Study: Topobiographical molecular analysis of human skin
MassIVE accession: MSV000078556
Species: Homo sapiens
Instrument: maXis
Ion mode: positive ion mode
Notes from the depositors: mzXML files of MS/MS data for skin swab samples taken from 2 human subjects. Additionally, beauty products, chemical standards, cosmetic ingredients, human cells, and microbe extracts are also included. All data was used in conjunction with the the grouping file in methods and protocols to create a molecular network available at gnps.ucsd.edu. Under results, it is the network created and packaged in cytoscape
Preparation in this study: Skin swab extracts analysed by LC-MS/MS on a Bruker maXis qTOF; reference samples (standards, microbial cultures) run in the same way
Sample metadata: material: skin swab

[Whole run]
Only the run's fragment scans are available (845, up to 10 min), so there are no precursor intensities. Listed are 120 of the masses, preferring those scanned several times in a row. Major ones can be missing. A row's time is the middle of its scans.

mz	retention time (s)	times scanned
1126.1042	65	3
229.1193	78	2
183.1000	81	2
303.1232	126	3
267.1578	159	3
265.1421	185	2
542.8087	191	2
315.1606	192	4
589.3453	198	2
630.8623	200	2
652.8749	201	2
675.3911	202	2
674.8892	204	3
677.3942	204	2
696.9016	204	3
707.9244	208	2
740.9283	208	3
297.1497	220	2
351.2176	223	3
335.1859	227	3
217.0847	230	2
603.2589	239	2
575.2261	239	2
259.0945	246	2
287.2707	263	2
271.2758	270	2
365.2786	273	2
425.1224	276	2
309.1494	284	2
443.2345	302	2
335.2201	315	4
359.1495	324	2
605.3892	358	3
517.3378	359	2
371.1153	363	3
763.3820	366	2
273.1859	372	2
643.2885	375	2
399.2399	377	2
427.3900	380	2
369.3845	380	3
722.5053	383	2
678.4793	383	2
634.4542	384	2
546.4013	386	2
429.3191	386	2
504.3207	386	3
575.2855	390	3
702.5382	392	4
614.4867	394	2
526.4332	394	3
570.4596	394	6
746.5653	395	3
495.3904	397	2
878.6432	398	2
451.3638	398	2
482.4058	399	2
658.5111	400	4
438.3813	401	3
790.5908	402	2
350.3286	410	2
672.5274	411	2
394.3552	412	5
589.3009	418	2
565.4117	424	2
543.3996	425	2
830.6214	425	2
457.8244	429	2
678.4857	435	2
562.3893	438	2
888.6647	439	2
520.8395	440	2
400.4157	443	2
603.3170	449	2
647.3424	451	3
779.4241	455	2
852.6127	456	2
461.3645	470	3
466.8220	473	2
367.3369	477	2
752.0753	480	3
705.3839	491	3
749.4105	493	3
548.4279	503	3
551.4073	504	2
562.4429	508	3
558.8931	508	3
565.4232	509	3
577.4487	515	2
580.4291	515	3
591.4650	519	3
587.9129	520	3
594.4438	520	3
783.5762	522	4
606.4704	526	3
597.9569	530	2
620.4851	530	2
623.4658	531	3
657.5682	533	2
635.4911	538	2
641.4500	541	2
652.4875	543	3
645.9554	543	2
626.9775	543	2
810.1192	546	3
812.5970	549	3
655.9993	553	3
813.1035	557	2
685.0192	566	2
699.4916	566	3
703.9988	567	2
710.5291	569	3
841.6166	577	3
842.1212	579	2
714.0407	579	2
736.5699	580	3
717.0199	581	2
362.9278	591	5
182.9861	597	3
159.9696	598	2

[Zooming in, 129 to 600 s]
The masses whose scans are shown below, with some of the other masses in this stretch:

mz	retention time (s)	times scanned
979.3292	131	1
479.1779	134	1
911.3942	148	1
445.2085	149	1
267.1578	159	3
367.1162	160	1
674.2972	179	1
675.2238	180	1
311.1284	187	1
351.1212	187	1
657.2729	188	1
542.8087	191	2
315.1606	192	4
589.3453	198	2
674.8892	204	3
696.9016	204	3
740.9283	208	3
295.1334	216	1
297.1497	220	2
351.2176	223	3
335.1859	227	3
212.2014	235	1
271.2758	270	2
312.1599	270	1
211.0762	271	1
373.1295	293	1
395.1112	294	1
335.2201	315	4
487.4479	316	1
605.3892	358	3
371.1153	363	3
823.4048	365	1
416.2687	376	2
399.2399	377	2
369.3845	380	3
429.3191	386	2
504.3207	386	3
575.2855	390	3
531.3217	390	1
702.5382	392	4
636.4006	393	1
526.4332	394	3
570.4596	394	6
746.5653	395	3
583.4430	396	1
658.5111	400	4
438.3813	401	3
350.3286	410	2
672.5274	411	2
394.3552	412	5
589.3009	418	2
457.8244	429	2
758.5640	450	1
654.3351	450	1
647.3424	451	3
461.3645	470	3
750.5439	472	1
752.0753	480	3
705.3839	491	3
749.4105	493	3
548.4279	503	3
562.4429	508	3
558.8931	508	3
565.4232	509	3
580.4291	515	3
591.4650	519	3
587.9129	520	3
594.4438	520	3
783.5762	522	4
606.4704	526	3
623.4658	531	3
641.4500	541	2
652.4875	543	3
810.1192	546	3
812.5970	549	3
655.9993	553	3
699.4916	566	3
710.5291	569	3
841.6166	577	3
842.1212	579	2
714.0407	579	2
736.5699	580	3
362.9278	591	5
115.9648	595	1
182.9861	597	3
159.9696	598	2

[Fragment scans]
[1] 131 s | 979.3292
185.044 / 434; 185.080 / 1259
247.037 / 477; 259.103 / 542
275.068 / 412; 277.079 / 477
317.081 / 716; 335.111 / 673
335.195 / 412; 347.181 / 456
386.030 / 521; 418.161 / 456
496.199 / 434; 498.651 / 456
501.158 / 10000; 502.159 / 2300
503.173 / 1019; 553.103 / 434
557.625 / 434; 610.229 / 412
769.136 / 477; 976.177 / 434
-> The ion is C40H60NaO26+. A better scan would help confirm this.
Annotated peaks:
  m/z 185.044 C8H9O5+
  m/z 185.080 C9H13O4+
  m/z 259.103 C8H19O9+
  m/z 277.079 C16H14NaO3+
  m/z 335.195 C21H28NaO2+

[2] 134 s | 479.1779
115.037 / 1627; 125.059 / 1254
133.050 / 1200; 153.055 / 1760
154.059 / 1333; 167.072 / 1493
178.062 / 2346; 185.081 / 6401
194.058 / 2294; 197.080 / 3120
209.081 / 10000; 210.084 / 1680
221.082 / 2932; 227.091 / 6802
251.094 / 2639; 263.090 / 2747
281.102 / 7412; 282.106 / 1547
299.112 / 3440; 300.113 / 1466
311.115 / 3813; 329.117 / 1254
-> Likely Kelampayoside A, COc1cc(OC2OC(COC3OCC(O)(CO)C3O)C(O)C(O)C2O)cc(OC)c1OC or a close isomer (C20H30O13, [M+H]+). Class: Organooxygen compounds.
Annotated peaks:
  m/z 115.037 C5H7O3+
  m/z 125.059 C7H9O2+
  m/z 133.050 C5H9O4+
  m/z 153.055 C8H9O3+
  m/z 185.081 C9H13O4+
  m/z 197.080 C10H13O4+
  m/z 209.081 C11H13O4+
  m/z 227.091 C11H15O5+
  m/z 263.090 C14H15O5+
  m/z 281.102 C14H17O6+
  m/z 299.112 C14H19O7+
Possible structures for C20H30O13 [M+H]+ (probability):
  Kelampayoside A, COc1cc(OC2OC(COC3OCC(O)(CO)C3O)C(O)C(O)C2O)cc(OC)c1OC (0.23)
  COc1cc(OC2OC(COC3OCC(O)C(O)C3O)C(O)C(O)C2O)cc(OC)c1OC (0.03)
  other (0.74)

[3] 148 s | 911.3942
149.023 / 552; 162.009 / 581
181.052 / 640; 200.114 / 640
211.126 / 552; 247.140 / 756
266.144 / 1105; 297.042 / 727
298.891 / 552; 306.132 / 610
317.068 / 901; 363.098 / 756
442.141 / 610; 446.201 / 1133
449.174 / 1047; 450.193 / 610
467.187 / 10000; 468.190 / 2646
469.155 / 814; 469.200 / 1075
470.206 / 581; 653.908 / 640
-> Tentatively dihydrophaseic acid 4-O-glucoside, CC(C=CC1(O)C2(C)COC1(C)CC(OC1OC(CO)C(O)C(O)C1O)C2)=CC(=O)O or a related isomer (C21H32O10, [2M+Na]+). Class: Prenol lipids. Another ion of the same compound would help confirm this.
Annotated peaks:
  m/z 149.023 C8H5O3+
  m/z 317.068 C9H17O12+

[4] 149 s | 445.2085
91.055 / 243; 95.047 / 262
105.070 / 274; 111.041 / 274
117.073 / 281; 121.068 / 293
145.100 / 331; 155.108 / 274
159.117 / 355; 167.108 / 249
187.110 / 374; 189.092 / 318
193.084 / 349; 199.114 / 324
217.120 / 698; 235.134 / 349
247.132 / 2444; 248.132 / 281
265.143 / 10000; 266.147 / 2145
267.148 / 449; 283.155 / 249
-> Appears at about the same time as scan 3, and the two masses fit one molecule, C21H32O10, as [2M+Na]+ there and [M+H]+ here. Tentatively dihydrophaseic acid 4-O-glucoside, CC(C=CC1(O)C2(C)COC1(C)CC(OC1OC(CO)C(O)C(O)C1O)C2)=CC(=O)O or a related isomer (C21H32O10, [M+H]+). Class: Prenol lipids.
Annotated peaks:
  m/z 217.120 C14H17O2+
  m/z 247.132 C15H19O3+
  m/z 265.143 C15H21O4+

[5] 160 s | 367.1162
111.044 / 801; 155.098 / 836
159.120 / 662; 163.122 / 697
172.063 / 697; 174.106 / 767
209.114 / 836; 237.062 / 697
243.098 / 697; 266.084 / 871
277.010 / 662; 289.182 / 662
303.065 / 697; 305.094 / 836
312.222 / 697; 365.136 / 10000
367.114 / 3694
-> The ion is C19H20NaO6+. Another ion of the same compound would help confirm this.

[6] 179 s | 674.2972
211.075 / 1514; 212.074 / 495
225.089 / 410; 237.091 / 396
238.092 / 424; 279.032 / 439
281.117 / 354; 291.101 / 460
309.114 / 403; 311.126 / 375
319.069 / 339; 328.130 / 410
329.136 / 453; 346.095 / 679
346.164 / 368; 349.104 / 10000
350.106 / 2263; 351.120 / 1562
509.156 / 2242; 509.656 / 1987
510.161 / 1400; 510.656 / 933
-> Best ion formula, uncertain: C38H44NO10+. Another ion of the same compound would help confirm this.
Annotated peaks:
  m/z 211.075 C14H11O2+
  m/z 212.074 C6H14NO7+
  m/z 225.089 C15H13O2+
  m/z 238.092 C8H16NO7+
  m/z 279.032 C9H11O10+
  m/z 291.101 C19H15O3+
  m/z 328.130 C22H18NO2+
  m/z 329.136 C19H21O5+
  m/z 349.104 C21H17O5+
  m/z 351.120 C21H19O5+

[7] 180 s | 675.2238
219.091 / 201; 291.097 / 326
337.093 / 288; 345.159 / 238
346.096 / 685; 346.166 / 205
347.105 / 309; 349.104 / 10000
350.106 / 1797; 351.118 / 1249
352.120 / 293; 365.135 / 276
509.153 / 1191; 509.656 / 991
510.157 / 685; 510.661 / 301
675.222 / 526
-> Best ion formula, uncertain: C38H36NaO10+.

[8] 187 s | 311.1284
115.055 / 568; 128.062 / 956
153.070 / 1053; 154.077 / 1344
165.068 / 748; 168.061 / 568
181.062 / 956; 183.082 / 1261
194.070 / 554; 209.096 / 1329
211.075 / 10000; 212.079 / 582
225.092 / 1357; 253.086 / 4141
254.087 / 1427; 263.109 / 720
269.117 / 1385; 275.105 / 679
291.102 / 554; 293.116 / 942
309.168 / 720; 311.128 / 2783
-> Likely formula C19H18O4 ([M+H]+, ion C19H19O4+).
Annotated peaks:
  m/z 115.055 C9H7+
  m/z 153.070 C12H9+
  m/z 165.068 C13H9+
  m/z 181.062 C13H9O+
  m/z 209.096 C15H13O+
  m/z 211.075 C14H11O2+
  m/z 225.092 C15H13O2+ (loss of C4H6O2)
  m/z 253.086 C16H13O3+ (loss of C3H6O)
  m/z 269.117 C17H17O3+ (loss of C2H2O)
  m/z 275.105 C19H15O2+ (loss of 2 H2O)
  m/z 293.116 C19H17O3+ (loss of H2O)
  m/z 311.128 C19H19O4+ (precursor)

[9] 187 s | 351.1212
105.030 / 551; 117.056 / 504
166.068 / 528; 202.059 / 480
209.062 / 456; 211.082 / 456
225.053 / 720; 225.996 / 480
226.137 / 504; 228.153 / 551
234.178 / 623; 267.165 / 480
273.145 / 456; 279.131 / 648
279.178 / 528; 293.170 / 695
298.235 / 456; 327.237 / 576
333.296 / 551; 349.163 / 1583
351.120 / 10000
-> The ion is C19H20NaO5+. Another ion of the same compound would help confirm this.

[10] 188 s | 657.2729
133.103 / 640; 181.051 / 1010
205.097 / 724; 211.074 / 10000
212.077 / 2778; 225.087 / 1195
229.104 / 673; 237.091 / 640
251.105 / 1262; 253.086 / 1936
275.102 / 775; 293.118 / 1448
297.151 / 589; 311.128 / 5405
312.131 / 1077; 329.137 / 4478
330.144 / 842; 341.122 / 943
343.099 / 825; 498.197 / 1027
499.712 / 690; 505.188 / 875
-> Best ion formula, uncertain: C38H41O10+.
Annotated peaks:
  m/z 211.074 C14H11O2+
  m/z 225.087 C15H13O2+
  m/z 229.104 C11H17O5+
  m/z 237.091 C16H13O2+
  m/z 251.105 C17H15O2+
  m/z 253.086 C16H13O3+
  m/z 297.151 C12H25O8+
  m/z 329.137 C19H21O5+
  m/z 341.122 C16H21O8+
  m/z 343.099 C15H19O9+
  m/z 505.188 C29H29O8+

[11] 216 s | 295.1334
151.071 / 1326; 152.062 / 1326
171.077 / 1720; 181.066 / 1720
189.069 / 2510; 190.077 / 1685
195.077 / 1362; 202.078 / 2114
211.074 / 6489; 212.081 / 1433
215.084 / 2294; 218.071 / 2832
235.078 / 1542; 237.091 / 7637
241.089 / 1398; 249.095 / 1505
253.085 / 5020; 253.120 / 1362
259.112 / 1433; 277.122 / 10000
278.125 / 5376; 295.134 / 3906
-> Best ion formula, uncertain: C19H19O3+.
Annotated peaks:
  m/z 181.066 C13H9O+
  m/z 189.069 C15H9+
  m/z 211.074 C14H11O2+ (loss of C5H8O)
  m/z 215.084 C17H11+
  m/z 237.091 C16H13O2+ (loss of C3H6O)
  m/z 253.085 C16H13O3+ (loss of C3H6)
  m/z 253.120 C17H17O2+ (loss of C2H2O)
  m/z 259.112 C19H15O+ (loss of 2 H2O)
  m/z 277.122 C19H17O2+ (loss of H2O)
  m/z 295.134 C19H19O3+ (precursor)
Possible structures for C19H18O3 [M+H]+ (probability):
  O=C1C=CCCc2ccc(O)c(c2)-c2cc(ccc2O)CC1 (0.14)
  other (0.86)

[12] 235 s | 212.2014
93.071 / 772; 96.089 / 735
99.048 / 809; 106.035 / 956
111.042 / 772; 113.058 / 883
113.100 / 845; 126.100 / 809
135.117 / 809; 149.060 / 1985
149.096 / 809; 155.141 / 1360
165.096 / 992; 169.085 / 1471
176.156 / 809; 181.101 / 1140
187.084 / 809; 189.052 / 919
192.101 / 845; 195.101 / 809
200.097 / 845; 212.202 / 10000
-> Best ion formula, uncertain: C13H26NO+.

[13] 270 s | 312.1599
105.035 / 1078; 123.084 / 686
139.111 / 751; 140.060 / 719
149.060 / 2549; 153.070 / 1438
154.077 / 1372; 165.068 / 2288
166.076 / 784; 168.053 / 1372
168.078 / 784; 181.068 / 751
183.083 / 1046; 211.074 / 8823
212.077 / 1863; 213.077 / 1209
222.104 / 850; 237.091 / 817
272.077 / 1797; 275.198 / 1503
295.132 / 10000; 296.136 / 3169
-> Best ion formula, uncertain: C19H22NO3+.
Annotated peaks:
  m/z 105.035 C7H5O+
  m/z 139.111 C9H15O+
  m/z 149.060 C9H9O2+
  m/z 153.070 C12H9+
  m/z 165.068 C13H9+
  m/z 211.074 C14H11O2+
  m/z 237.091 C16H13O2+ (loss of C3H9NO)
  m/z 295.132 C19H19O3+ (loss of NH3)

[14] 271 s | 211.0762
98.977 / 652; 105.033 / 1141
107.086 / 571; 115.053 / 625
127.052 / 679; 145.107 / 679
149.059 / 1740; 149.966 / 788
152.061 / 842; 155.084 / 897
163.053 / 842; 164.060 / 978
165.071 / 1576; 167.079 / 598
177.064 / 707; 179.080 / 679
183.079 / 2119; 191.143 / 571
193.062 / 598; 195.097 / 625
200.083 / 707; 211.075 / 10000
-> Best ion formula, uncertain: C14H11O2+.

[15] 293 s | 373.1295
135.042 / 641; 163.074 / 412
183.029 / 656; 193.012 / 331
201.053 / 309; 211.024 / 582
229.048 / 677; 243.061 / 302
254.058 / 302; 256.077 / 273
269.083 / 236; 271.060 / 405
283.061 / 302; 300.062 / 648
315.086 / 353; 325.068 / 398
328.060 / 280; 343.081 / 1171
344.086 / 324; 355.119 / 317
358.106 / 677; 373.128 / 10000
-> [M+H]+ of C20H20O7; best candidate, uncertain: Tangeritin, COc1ccc(-c2cc(=O)c3c(OC)c(OC)c(OC)c(OC)c3o2)cc1.
Annotated peaks:
  m/z 135.042 C8H7O2+
  m/z 163.074 C10H11O2+
  m/z 183.029 C8H7O5+
  m/z 193.012 C9H5O5+
  m/z 201.053 C12H9O3+
  m/z 211.024 C9H7O6+
  m/z 229.048 C13H9O4+
  m/z 271.060 C15H11O5+
  m/z 283.061 C16H11O5+ (loss of C4H10O2)
  m/z 315.086 C17H15O6+ (loss of C3H6O)
  m/z 325.068 C18H13O6+
  m/z 343.081 C18H15O7+ (loss of C2H6)
  m/z 355.119 C20H19O6+ (loss of H2O)
  m/z 373.128 C20H21O7+ (precursor)
Possible structures for C20H20O7 [M+H]+ (probability):
  Tangeritin, COc1ccc(-c2cc(=O)c3c(OC)c(OC)c(OC)c(OC)c3o2)cc1 (0.63)
  5,6,7,8-tetramethoxy-2-(3-methoxyphenyl)chromen-4-one, COc1cccc(-c2cc(=O)c3c(OC)c(OC)c(OC)c(OC)c3o2)c1 (0.05)
  5,6,7,8-tetramethoxy-2-(2-methoxyphenyl)chromen-4-one, COc1ccccc1-c1cc(=O)c2c(OC)c(OC)c(OC)c(OC)c2o1 (0.04)
  other (0.28)

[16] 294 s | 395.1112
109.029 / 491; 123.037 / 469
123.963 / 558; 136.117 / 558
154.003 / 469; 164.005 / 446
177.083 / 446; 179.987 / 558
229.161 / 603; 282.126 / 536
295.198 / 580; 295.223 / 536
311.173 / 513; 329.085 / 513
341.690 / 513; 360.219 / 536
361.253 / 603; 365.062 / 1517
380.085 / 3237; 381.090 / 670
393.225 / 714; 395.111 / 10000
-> Elutes with scan 15, and the two masses fit one molecule, C20H20O7, as [M+H]+ there and [M+Na]+ here. That would make the ion C20H20NaO7+.

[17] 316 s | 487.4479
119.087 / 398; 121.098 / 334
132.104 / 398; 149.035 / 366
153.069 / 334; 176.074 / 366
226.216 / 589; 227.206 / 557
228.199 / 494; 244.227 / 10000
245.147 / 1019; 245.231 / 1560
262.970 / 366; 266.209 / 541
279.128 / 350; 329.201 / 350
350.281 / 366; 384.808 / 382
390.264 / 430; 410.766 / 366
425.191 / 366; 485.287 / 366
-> The ion is C28H59N2O4+. A better scan would help confirm this.
Annotated peaks:
  m/z 226.216 C14H28NO+
  m/z 244.227 C14H30NO2+
  m/z 266.209 C16H28NO2+

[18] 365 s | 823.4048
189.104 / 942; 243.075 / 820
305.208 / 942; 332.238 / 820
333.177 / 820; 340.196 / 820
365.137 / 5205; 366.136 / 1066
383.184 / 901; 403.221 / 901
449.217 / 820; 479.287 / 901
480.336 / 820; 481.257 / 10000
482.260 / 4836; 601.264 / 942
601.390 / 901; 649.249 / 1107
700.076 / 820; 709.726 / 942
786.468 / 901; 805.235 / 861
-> Tentatively (AA-BD)2 cylic, O=C1CCCCC(=O)OCCCCOC(=O)CCCCC(=O)OCCCCO1 or a related isomer (C20H32O8, [2M+Na]+). Another ion of the same compound would help confirm this.
Annotated peaks:
  m/z 333.177 C21H26NaO2+
  m/z 479.287 C23H43O10+
  m/z 649.249 C30H42NaO14+

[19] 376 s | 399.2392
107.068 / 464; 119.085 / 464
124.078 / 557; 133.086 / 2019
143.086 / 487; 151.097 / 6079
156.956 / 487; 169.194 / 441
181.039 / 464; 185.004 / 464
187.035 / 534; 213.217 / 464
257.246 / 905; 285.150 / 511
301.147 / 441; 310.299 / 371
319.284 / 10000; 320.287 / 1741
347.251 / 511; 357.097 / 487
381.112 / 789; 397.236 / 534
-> Tentatively 2-[2-(2-dodecoxyethoxy)ethoxy]ethyl hydrogen sulfate, CCCCCCCCCCCCOCCOCCOCCOS(=O)(=O)O or a related isomer (C18H38O7S, [M+H]+). Class: Organic sulfuric acids and derivatives.
Annotated peaks:
  m/z 107.068 C4H11O3+
  m/z 119.085 C9H11+
  m/z 133.086 C6H13O3+
  m/z 143.086 C11H11+
  m/z 151.097 C6H15O4+
  m/z 169.194 C12H25+
  m/z 257.246 C16H33O2+
  m/z 285.150 C15H25O3S+
  m/z 301.147 C15H25O4S+
  m/z 319.284 C18H39O4+ (loss of SO3)

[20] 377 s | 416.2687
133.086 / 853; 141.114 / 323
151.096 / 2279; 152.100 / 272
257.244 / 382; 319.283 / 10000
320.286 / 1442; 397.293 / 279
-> Appears at about the same time as scan 19, and the two masses fit one molecule, C18H38O7S, as [M+H]+ there and [M+NH4]+ here. Likely 2-[2-(2-dodecoxyethoxy)ethoxy]ethyl hydrogen sulfate, CCCCCCCCCCCCOCCOCCOCCOS(=O)(=O)O or a close isomer (C18H38O7S, [M+NH4]+).
Annotated peaks:
  m/z 133.086 C6H13O3+
  m/z 151.096 C6H15O4+
  m/z 319.283 C18H39O4+ (loss of H3NO3S)

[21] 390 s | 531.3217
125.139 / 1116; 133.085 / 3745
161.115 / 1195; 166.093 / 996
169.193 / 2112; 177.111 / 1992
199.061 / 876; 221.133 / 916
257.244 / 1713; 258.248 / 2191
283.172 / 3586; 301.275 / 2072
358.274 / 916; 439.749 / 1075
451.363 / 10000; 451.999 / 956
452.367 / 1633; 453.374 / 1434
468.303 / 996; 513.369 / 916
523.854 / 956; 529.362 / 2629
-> Tentatively CCCCCCCCCCCCOCCOCCOCCOCCOCCOCCOS(=O)(=O)O or a related isomer (C24H50O10S, [M+H]+). Class: Organic sulfuric acids and derivatives. A better scan would help confirm this.
Annotated peaks:
  m/z 133.085 C6H13O3+
  m/z 161.115 C8H17O3+
  m/z 169.193 C12H25+
  m/z 177.111 C8H17O4+
  m/z 257.244 C16H33O2+
  m/z 301.275 C18H37O3+
  m/z 451.363 C24H51O7+ (loss of SO3)

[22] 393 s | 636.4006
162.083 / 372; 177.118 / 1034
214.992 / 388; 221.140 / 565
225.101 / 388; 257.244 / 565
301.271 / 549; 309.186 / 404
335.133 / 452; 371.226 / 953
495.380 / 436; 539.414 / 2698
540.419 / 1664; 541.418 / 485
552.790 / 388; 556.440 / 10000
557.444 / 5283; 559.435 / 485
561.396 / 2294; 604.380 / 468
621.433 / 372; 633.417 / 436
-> Best ion formula, uncertain: C28H62NO12S+.

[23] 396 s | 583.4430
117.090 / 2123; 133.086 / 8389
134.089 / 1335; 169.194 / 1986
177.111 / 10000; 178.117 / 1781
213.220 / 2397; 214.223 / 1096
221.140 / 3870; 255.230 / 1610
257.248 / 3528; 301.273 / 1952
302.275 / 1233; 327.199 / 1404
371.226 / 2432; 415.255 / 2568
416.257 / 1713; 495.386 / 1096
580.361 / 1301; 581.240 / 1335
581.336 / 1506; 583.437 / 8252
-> Likely Polidocanol, CCCCCCCCCCCCOCCOCCOCCOCCOCCOCCOCCOCCOCCO or a close isomer (C30H62O10, [M+H]+). A better scan would help confirm this.
Annotated peaks:
  m/z 117.090 C6H13O2+
  m/z 133.086 C6H13O3+
  m/z 169.194 C12H25+
  m/z 177.111 C8H17O4+
  m/z 213.220 C14H29O+
  m/z 255.230 C16H31O2+
  m/z 257.248 C16H33O2+
  m/z 301.273 C18H37O3+
  m/z 327.199 C14H31O8+
  m/z 371.226 C16H35O9+
  m/z 415.255 C18H39O10+
  m/z 495.386 C26H55O8+ (loss of C4H8O2)
  m/z 583.437 C30H63O10+ (precursor)
Possible structures for C30H62O10 [M+H]+ (probability):
  Polidocanol, CCCCCCCCCCCCOCCOCCOCCOCCOCCOCCOCCOCCOCCO (0.40)
  other (0.60)

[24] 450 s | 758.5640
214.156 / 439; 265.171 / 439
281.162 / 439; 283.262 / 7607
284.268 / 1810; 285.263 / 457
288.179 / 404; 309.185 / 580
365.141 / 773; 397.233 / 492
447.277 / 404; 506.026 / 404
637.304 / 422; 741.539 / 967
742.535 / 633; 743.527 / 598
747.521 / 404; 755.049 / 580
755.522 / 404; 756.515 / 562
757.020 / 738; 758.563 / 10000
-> Tentatively CCCCCCCCCCCCCCCC(=O)OCCOCCOCCOCCOCCOCCOCCOCCOCCOCCOCCO or a related isomer (C38H76O13, [M+NH4]+). A better scan would help confirm this.
Annotated peaks:
  m/z 214.156 C15H20N+
  m/z 283.262 C18H35O2+
  m/z 288.179 C14H26NO5+
  m/z 309.185 C21H25O2+
  m/z 365.141 C15H25O10+
  m/z 397.233 C25H33O4+
  m/z 741.539 C38H77O13+ (loss of NH3)
  m/z 742.535 C37H76NO13+ (loss of CH4)
  m/z 758.563 C38H80NO13+ (precursor)

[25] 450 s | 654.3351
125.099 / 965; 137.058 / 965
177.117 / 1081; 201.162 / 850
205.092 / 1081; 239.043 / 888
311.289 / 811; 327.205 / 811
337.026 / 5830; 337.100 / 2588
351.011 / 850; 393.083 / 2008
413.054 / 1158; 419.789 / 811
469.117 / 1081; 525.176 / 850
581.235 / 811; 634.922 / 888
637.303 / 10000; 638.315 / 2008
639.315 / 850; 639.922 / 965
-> Best ion formula, uncertain: C33H54NO8P2+. The call may need more than this one scan.
Annotated peaks:
  m/z 137.058 C8H9O2+
  m/z 201.162 C15H21+
  m/z 393.083 C15H23O8P2+
  m/z 413.054 C17H19O8P2+
  m/z 469.117 C21H27O8P2+
  m/z 525.176 C25H35O8P2+
  m/z 581.235 C29H43O8P2+ (loss of C4H11N)
  m/z 637.303 C33H51O8P2+ (loss of NH3)
Possible structures for C33H50O8P2 [M+NH4]+ (probability):
  CC(C)(C)c1ccc(OP2(=O)OCC3(CO2)COP(=O)(Oc2ccc(C(C)(C)C)cc2C(C)(C)C)OC3)c(C(C)(C)C)c1 (0.30)
  other (0.70)

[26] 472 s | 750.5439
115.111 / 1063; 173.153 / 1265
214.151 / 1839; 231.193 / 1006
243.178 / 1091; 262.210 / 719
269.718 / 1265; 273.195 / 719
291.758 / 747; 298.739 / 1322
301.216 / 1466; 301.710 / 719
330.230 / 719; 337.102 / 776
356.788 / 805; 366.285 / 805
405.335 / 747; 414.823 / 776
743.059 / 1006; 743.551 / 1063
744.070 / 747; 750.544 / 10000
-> Best ion formula, uncertain: C43H77NO7P+.
Annotated peaks:
  m/z 115.111 C7H15O+
  m/z 173.153 C10H21O2+
  m/z 231.193 C13H27O3+
  m/z 301.216 C20H29O2+
  m/z 405.335 C26H45O3+
  m/z 750.544 C43H77NO7P+ (precursor)

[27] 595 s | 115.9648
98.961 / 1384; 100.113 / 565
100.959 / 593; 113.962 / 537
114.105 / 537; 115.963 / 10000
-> Likely inorganic or metal-containing ion.

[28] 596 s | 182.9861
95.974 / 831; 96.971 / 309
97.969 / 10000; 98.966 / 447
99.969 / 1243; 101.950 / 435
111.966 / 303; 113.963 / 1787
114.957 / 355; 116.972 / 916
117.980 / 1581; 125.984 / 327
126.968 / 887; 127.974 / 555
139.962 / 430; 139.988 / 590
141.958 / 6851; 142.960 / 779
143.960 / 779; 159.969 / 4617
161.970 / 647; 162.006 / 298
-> Likely inorganic or metal-containing ion.

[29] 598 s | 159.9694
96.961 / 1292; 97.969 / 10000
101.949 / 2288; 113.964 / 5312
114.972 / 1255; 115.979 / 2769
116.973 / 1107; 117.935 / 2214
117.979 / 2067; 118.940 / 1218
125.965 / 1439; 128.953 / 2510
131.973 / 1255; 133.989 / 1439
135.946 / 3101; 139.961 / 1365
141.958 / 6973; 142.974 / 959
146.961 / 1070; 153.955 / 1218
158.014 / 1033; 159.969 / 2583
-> Likely inorganic or metal-containing ion. A better scan would help confirm this.

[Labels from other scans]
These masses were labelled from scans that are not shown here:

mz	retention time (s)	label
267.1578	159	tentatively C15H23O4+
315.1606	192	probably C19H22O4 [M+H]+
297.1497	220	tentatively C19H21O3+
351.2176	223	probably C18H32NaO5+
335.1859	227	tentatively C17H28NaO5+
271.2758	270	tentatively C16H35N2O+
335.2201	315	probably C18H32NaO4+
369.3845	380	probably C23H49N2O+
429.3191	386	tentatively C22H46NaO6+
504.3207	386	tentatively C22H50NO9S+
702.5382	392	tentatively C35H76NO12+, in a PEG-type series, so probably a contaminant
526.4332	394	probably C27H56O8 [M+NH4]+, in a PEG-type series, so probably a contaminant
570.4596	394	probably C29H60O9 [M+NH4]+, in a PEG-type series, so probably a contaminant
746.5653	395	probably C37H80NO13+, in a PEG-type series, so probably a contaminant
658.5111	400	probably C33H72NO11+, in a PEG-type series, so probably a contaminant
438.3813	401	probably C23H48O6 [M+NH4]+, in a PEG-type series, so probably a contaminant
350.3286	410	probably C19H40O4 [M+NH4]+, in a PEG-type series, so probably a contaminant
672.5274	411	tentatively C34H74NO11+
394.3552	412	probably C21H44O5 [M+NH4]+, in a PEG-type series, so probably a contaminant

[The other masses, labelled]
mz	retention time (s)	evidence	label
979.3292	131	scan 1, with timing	probably [2M+Na]+ of the molecule that gives 479.1779 (likely Kelampayoside A or an isomer)
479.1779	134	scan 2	likely Kelampayoside A or an isomer, C20H30O13 [M+H]+
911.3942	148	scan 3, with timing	probably [2M+Na]+ of the molecule that gives 445.2085 (tentatively dihydrophaseic acid 4-O-glucoside or an isomer)
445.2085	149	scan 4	tentatively dihydrophaseic acid 4-O-glucoside or an isomer, C21H32O10 [M+H]+
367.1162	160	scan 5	probably C19H20NaO6+
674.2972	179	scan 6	tentatively C38H44NO10+
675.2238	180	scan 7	tentatively C38H36NaO10+
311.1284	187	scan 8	probably C19H18O4 [M+H]+
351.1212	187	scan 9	probably C19H20NaO5+
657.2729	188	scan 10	tentatively C38H41O10+
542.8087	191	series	probably a PEG-type polymer or detergent, one of a series 44.026 Da apart in neutral mass
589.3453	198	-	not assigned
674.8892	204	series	probably a PEG-type polymer or detergent, one of a series 44.026 Da apart in neutral mass
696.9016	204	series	probably a PEG-type polymer or detergent, one of a series 44.026 Da apart in neutral mass
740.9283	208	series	probably a PEG-type polymer or detergent, one of a series 44.026 Da apart in neutral mass
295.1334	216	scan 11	tentatively C19H19O3+
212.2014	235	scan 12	tentatively C13H26NO+
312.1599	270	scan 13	tentatively C19H22NO3+
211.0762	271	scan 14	tentatively C14H11O2+
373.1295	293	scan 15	tentatively Tangeritin, C20H20O7 [M+H]+
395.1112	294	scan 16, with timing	probably [M+Na]+ of the molecule that gives 373.1295 (tentatively Tangeritin)
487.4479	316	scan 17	probably C28H59N2O4+
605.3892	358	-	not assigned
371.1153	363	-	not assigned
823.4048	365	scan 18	tentatively (AA-BD)2 cylic or an isomer, C20H32O8 [2M+Na]+, usually a lab contaminant
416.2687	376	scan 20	likely 2-[2-(2-dodecoxyethoxy)ethoxy]ethyl hydrogen sulfate or an isomer, C18H38O7S [M+NH4]+, usually a lab contaminant
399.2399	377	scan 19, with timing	probably [M+H]+ of the molecule that gives 416.2687 (C18H38O7S), usually a lab contaminant
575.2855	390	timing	probably [M+2Na-H]+ of the molecule that gives 531.3217 (tentatively CCCCCCCCCCCCOCCOCCOCCOCCOCCOCCOS(=O)(=O)O or an isomer), usually a lab contaminant
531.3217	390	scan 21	tentatively CCCCCCCCCCCCOCCOCCOCCOCCOCCOCCOS(=O)(=O)O or an isomer, C24H50O10S [M+H]+, usually a lab contaminant
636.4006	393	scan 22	tentatively C28H62NO12S+
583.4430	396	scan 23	likely Polidocanol or an isomer, C30H62O10 [M+H]+, usually a lab contaminant
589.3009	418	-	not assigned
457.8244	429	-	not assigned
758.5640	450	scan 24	tentatively CCCCCCCCCCCCCCCC(=O)OCCOCCOCCOCCOCCOCCOCCOCCOCCOCCOCCO or an isomer, C38H76O13 [M+NH4]+, usually a lab contaminant
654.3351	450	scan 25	tentatively C33H54NO8P2+
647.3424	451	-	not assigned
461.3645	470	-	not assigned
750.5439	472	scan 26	tentatively C43H77NO7P+
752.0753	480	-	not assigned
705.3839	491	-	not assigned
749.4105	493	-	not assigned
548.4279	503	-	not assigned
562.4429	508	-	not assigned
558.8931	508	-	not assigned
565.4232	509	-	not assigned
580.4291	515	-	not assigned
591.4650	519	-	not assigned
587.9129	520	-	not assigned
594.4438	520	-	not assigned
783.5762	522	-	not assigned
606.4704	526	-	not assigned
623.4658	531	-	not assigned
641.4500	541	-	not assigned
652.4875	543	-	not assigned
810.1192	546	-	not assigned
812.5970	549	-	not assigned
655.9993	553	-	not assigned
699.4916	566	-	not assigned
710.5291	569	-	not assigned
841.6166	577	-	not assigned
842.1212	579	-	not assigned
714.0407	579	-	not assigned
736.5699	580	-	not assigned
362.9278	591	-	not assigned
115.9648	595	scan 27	probably an inorganic or metal-containing ion
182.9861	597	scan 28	probably an inorganic or metal-containing ion
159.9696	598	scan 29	probably an inorganic or metal-containing ion

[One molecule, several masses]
- At 134 s, 2 masses probably come from one molecule, likely Kelampayoside A or an isomer (C20H30O13): 479.1779 [M+H]+ and 979.3292 [2M+Na]+.
- At 149 s, 2 masses probably come from one molecule, tentatively dihydrophaseic acid 4-O-glucoside or an isomer (C21H32O10): 445.2085 [M+H]+ and 911.3942 [2M+Na]+.
- At 293 s, 2 masses probably come from one molecule, tentatively Tangeritin (C20H20O7): 373.1295 [M+H]+ and 395.1112 [M+Na]+.
- At 376 s, 2 masses probably come from one molecule, likely 2-[2-(2-dodecoxyethoxy)ethoxy]ethyl hydrogen sulfate or an isomer (C18H38O7S), usually a lab contaminant: 416.2687 [M+NH4]+ and 399.2399 [M+H]+.
- At 390 s, 2 masses probably come from one molecule, tentatively CCCCCCCCCCCCOCCOCCOCCOCCOCCOCCOS(=O)(=O)O or an isomer (C24H50O10S), usually a lab contaminant: 531.3217 [M+H]+ and 575.2855 [M+2Na-H]+.